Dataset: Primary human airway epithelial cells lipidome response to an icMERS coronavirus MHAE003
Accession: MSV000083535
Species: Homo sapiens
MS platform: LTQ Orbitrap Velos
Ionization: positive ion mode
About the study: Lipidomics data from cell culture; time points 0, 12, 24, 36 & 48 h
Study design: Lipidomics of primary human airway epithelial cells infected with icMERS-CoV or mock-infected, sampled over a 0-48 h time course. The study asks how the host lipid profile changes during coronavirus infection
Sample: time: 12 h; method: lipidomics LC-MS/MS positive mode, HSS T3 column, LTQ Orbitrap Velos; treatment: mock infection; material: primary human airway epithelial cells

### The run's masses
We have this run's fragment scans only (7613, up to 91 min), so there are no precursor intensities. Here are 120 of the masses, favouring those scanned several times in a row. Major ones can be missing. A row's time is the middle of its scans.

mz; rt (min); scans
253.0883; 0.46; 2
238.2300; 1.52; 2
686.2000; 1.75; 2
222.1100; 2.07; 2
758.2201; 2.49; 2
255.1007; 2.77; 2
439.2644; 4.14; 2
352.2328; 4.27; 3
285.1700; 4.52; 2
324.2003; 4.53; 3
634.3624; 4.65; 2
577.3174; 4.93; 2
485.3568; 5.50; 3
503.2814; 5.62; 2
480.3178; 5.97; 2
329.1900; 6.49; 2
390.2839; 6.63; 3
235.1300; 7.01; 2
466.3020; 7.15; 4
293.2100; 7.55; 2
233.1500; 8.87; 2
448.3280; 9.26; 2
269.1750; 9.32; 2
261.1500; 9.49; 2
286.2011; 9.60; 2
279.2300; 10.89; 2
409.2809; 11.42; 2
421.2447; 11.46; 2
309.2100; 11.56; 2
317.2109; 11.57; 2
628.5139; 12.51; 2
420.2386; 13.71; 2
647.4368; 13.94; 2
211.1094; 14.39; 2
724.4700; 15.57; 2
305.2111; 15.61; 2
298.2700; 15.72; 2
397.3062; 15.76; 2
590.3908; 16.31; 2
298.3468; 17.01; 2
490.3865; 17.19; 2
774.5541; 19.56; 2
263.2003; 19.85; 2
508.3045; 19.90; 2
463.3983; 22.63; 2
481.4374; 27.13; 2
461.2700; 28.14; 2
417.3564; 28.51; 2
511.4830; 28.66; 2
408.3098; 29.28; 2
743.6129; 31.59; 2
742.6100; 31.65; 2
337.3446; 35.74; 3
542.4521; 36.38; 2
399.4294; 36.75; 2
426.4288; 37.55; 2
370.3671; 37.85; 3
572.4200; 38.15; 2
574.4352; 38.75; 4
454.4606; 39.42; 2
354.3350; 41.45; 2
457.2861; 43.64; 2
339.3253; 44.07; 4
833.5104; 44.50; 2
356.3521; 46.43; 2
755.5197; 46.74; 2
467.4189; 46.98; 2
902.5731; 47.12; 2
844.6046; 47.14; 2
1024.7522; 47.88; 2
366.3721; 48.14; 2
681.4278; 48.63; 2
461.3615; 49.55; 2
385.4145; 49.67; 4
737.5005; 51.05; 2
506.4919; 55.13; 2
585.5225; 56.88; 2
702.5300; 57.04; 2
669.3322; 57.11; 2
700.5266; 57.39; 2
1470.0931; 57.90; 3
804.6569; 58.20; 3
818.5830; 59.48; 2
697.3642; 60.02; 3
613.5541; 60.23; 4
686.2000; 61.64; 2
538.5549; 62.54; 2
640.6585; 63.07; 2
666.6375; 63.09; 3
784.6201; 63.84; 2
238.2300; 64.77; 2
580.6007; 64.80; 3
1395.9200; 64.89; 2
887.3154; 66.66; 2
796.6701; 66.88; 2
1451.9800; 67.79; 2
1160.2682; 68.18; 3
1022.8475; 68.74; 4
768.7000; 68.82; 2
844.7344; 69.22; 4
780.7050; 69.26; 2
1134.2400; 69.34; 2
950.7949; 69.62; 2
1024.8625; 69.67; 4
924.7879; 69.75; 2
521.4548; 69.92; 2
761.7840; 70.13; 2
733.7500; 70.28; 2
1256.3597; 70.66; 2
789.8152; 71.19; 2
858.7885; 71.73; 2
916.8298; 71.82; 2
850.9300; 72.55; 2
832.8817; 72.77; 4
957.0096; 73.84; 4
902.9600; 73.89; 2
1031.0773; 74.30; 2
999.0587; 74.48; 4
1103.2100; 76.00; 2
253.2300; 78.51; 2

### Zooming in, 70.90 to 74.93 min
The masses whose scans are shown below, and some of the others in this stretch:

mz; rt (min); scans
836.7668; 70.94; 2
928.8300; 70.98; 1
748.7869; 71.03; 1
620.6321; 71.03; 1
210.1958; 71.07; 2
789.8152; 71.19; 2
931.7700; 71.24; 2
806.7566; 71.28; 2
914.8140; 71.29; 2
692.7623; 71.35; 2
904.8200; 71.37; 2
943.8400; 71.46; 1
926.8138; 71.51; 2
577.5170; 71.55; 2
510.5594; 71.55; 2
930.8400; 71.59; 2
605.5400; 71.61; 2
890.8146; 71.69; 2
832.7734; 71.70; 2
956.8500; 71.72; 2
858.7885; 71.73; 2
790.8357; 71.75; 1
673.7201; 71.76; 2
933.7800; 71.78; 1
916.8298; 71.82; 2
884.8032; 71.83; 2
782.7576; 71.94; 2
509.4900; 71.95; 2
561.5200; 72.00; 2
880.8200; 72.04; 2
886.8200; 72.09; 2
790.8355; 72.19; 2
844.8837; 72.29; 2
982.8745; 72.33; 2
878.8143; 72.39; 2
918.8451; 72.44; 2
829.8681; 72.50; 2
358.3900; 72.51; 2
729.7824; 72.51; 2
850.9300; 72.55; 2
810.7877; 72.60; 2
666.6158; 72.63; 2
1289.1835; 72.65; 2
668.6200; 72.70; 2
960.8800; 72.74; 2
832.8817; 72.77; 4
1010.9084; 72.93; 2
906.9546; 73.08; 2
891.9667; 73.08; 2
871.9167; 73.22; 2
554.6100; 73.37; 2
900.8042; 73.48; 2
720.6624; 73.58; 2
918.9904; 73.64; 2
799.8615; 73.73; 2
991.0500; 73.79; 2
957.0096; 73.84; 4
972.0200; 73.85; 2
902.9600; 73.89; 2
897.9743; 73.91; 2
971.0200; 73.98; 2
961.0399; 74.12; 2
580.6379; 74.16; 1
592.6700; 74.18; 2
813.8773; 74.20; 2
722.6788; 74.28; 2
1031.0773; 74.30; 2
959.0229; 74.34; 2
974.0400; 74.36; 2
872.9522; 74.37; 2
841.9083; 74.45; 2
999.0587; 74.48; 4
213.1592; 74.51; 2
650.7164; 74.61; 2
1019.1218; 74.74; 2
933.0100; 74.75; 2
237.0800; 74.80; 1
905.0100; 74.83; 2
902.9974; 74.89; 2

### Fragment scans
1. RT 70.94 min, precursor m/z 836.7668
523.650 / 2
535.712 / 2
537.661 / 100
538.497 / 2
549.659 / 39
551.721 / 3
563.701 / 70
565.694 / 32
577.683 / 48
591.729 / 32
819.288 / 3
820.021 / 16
Composition C52H102NO6+; not identified further. A better scan would help confirm this.

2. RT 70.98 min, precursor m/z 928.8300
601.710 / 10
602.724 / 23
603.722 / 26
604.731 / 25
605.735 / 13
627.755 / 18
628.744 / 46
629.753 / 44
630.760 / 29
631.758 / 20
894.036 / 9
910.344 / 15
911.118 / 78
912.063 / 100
Ion formula probably C59H110NO6+.

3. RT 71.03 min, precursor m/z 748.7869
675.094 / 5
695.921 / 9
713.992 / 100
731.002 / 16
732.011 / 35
Ion formula probably C50H102NO2+. A better scan would help confirm this. Some main peaks are unassigned, so the spectrum may be mixed.

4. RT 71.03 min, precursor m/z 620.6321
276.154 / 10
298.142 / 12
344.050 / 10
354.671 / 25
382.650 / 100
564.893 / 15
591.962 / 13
Ion formula probably C41H82NO2+. A better scan would help confirm this.

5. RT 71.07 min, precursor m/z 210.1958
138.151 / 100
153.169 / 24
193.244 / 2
Composition C12H24N3+; not identified further. A better scan would help confirm this. Some main peaks are unassigned, so the spectrum may be mixed.

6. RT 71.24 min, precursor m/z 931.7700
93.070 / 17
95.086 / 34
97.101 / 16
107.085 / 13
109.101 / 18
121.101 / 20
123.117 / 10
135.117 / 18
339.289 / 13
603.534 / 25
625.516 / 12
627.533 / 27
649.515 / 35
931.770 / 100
Ion formula probably C59H104NaO6+. Likely class: Glycerolipids.
Peak assignments:
931.770: C59H104NaO6+ precursor
135.117: C10H15+
123.117: C9H15+
121.101: C9H13+
109.101: C8H13+
107.085: C8H11+
97.101: C7H13+
95.086: C7H11+
93.070: C7H9+

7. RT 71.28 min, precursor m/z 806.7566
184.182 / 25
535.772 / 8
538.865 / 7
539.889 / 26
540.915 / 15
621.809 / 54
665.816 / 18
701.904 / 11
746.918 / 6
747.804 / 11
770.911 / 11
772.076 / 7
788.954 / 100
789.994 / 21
Ion formula probably C51H100NO5+. A better scan would help confirm this.

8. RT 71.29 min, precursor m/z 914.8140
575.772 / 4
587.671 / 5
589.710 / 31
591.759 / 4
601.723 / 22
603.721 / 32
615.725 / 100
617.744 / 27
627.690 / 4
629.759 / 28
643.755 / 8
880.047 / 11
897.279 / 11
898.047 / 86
Ion formula probably C58H108NO6+.

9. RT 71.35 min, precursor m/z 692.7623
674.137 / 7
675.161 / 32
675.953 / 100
Likely inorganic or metal-containing ion. A better scan would help confirm this.

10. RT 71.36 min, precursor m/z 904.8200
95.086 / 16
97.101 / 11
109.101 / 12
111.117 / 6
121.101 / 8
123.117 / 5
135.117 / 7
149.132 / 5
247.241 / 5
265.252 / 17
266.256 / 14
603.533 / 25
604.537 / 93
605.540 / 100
Fragments with one fitting formula: 135.117 C10H15+, 121.101 C9H13+, 111.117 C8H15+, 109.101 C8H13+, 97.101 C7H13+, 95.086 C7H11+. Formula: undetermined. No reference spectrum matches.

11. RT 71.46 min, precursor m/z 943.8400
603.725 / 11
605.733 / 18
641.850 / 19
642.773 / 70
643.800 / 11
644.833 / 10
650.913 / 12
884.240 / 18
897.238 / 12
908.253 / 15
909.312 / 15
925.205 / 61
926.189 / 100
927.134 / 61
Ion formula probably C59H111N2O6+. This ion alone may not settle the call. Some main peaks are unassigned, so the spectrum may be mixed.

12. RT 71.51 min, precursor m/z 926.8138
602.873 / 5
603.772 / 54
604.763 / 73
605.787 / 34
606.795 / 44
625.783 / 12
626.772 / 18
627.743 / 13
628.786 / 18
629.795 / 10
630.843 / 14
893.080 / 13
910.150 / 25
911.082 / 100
Ion formula probably C59H108NO6+.

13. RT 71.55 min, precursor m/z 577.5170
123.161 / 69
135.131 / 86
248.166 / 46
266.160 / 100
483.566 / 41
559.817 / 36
Composition C37H69O4+; not identified further. A better scan would help confirm this.

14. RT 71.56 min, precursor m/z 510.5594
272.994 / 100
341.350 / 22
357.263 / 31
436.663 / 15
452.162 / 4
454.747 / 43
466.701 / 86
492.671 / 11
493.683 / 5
Composition C34H72NO+; not identified further. A better scan would help confirm this.

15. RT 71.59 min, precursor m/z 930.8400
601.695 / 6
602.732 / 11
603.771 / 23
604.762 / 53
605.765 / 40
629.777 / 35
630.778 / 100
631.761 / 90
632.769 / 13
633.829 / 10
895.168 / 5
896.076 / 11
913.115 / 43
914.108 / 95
Ion formula probably C59H110NO6+. The selected precursor is its M+2 isotope peak.

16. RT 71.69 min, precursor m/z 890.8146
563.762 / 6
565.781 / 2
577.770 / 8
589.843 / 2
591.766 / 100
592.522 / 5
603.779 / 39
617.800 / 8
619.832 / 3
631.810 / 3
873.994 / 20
Composition C56H108NO6+; not identified further. A better scan would help confirm this.

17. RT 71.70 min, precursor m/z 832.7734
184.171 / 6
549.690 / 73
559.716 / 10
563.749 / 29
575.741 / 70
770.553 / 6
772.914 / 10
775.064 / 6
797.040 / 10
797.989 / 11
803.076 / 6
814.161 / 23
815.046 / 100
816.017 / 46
Ion formula probably C53H102NO5+. A better scan would help confirm this.

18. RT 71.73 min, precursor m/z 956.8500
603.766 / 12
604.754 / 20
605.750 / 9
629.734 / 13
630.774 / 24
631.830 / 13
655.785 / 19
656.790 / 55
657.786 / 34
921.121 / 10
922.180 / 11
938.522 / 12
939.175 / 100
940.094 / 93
Ion formula probably C61H112NO6+. The selected precursor is its M+2 isotope peak.

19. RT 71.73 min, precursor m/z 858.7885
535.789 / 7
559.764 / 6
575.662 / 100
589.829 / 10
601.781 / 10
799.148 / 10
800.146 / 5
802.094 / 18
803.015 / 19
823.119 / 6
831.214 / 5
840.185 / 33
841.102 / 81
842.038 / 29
Ion formula probably C55H104NO5+. A better scan would help confirm this.

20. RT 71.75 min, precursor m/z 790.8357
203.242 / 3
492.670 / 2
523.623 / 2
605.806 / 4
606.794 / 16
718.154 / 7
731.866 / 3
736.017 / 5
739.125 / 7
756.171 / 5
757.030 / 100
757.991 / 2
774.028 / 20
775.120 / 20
Ion formula probably C53H108NO2+. A better scan would help confirm this. Some main peaks are unassigned, so the spectrum may be mixed.

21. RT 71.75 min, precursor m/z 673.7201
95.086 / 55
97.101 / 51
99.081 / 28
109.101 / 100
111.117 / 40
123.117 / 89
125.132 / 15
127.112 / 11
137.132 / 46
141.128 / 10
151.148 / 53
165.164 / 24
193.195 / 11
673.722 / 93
Tentative formulas, best first: C47H93O+, score 0.56. Top candidate: [M+H]+ of C47H92O. Under C47H93O+: fragment formulas: 193.195 C14H25+, 165.164 C12H21+, 151.148 C11H19+, 141.128 C9H17O+, 137.132 C10H17+, 127.112 C8H15O+, 125.132 C9H17+, 123.117 C9H15+, 111.117 C8H15+, 109.101 C8H13+, 99.081 C6H11O+, 97.101 C7H13+, 95.086 C7H11+. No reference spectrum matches.

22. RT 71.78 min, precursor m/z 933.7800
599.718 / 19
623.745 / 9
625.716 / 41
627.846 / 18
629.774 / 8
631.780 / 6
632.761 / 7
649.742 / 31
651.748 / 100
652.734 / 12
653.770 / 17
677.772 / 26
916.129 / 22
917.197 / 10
Ion formula probably C59H106NaO6+. This ion alone may not settle the call.

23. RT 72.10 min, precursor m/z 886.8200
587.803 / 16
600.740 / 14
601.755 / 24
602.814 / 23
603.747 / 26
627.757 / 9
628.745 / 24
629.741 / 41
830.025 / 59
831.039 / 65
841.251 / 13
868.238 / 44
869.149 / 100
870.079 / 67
Ion formula probably C57H108NO5+. This ion alone may not settle the call.

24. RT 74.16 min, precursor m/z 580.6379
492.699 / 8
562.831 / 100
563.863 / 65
Ion formula probably C39H82NO+.

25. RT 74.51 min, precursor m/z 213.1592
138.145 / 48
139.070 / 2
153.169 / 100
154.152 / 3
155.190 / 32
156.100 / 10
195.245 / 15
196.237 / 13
Composition C11H21N2O2+; not identified further. A better scan would help confirm this. Some main peaks are unassigned, so the spectrum may be mixed.

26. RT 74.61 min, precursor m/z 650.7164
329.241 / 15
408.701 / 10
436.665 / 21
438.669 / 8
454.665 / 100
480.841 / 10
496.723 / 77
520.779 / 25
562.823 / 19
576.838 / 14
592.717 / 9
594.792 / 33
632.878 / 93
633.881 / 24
Composition C44H92NO+; not identified further. A better scan would help confirm this.

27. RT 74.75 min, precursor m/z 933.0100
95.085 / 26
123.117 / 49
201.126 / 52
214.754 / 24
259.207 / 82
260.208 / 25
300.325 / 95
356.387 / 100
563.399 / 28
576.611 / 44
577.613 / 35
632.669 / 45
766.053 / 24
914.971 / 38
Fragments with one fitting formula: 123.117 C9H15+. Formula: undetermined. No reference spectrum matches.

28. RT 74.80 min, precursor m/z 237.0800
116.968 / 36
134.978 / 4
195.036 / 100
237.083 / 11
Likely inorganic or metal-containing ion.

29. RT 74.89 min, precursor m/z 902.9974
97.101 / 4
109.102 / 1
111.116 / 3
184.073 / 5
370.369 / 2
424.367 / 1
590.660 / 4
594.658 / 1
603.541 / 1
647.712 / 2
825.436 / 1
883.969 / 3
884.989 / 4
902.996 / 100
Precursor loses H2O to 884.989. Fragments with one fitting formula: 111.116 C8H15+, 109.102 C8H13+, 97.101 C7H13+. Formula: undetermined. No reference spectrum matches.

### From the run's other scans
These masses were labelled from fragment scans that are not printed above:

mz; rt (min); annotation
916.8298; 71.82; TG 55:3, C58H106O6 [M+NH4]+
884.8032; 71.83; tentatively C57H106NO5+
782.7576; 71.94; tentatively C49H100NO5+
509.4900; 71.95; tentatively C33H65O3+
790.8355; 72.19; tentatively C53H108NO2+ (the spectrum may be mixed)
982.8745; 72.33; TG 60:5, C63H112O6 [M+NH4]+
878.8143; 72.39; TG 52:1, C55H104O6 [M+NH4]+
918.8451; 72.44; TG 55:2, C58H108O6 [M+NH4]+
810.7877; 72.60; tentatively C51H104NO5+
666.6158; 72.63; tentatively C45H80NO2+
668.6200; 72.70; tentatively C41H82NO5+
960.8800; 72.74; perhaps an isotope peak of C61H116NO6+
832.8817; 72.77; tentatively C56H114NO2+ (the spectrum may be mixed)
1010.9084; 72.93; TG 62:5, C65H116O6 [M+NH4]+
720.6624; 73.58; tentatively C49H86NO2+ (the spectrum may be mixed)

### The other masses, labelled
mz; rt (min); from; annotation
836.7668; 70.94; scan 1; probably C52H102NO6+
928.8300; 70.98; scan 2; tentatively C59H110NO6+
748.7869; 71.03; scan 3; tentatively C50H102NO2+ (the spectrum may be mixed)
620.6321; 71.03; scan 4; tentatively C41H82NO2+
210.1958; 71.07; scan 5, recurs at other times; probably C12H24N3+ (the spectrum may be mixed) (perhaps background, or a peak's tail)
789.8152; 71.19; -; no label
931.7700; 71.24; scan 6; tentatively C59H104NaO6+
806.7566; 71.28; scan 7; tentatively C51H100NO5+
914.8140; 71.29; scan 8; tentatively C58H108NO6+
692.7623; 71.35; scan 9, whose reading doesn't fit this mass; no label
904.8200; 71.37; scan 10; no label
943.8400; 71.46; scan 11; tentatively C59H111N2O6+ (the spectrum may be mixed)
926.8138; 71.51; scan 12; tentatively C59H108NO6+
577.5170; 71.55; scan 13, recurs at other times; probably C37H69O4+ (perhaps background, or a peak's tail)
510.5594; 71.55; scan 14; probably C34H72NO+
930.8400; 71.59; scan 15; perhaps an isotope peak of C59H110NO6+
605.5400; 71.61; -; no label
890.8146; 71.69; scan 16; probably C56H108NO6+
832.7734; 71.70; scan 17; tentatively C53H102NO5+
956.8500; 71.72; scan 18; perhaps an isotope peak of C61H112NO6+
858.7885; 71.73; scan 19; tentatively C55H104NO5+
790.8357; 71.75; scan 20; tentatively C53H108NO2+ (the spectrum may be mixed)
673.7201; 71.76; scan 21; no label
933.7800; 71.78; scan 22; tentatively C59H106NaO6+
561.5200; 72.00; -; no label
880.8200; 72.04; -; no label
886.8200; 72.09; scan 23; tentatively C57H108NO5+
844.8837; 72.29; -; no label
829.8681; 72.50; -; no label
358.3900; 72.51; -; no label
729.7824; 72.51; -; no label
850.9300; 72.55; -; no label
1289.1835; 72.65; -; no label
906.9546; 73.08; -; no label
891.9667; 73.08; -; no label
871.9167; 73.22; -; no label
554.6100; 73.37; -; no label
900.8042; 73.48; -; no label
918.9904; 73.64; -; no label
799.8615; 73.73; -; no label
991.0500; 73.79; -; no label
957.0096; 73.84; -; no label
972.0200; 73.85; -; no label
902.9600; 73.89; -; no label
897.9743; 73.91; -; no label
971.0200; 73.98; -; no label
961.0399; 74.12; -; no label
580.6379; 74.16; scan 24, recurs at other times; tentatively C39H82NO+ (perhaps background, or a peak's tail)
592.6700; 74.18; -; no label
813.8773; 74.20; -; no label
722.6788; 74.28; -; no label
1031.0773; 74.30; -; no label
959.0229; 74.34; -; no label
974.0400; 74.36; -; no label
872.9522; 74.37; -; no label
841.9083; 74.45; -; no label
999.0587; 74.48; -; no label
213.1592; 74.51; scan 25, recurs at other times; probably C11H21N2O2+ (the spectrum may be mixed) (perhaps background, or a peak's tail)
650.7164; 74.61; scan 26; probably C44H92NO+
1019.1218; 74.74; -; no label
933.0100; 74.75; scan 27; no label
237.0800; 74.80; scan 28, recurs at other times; probably an inorganic or metal-containing ion (perhaps background, or a peak's tail)
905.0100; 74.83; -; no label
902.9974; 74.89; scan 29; no label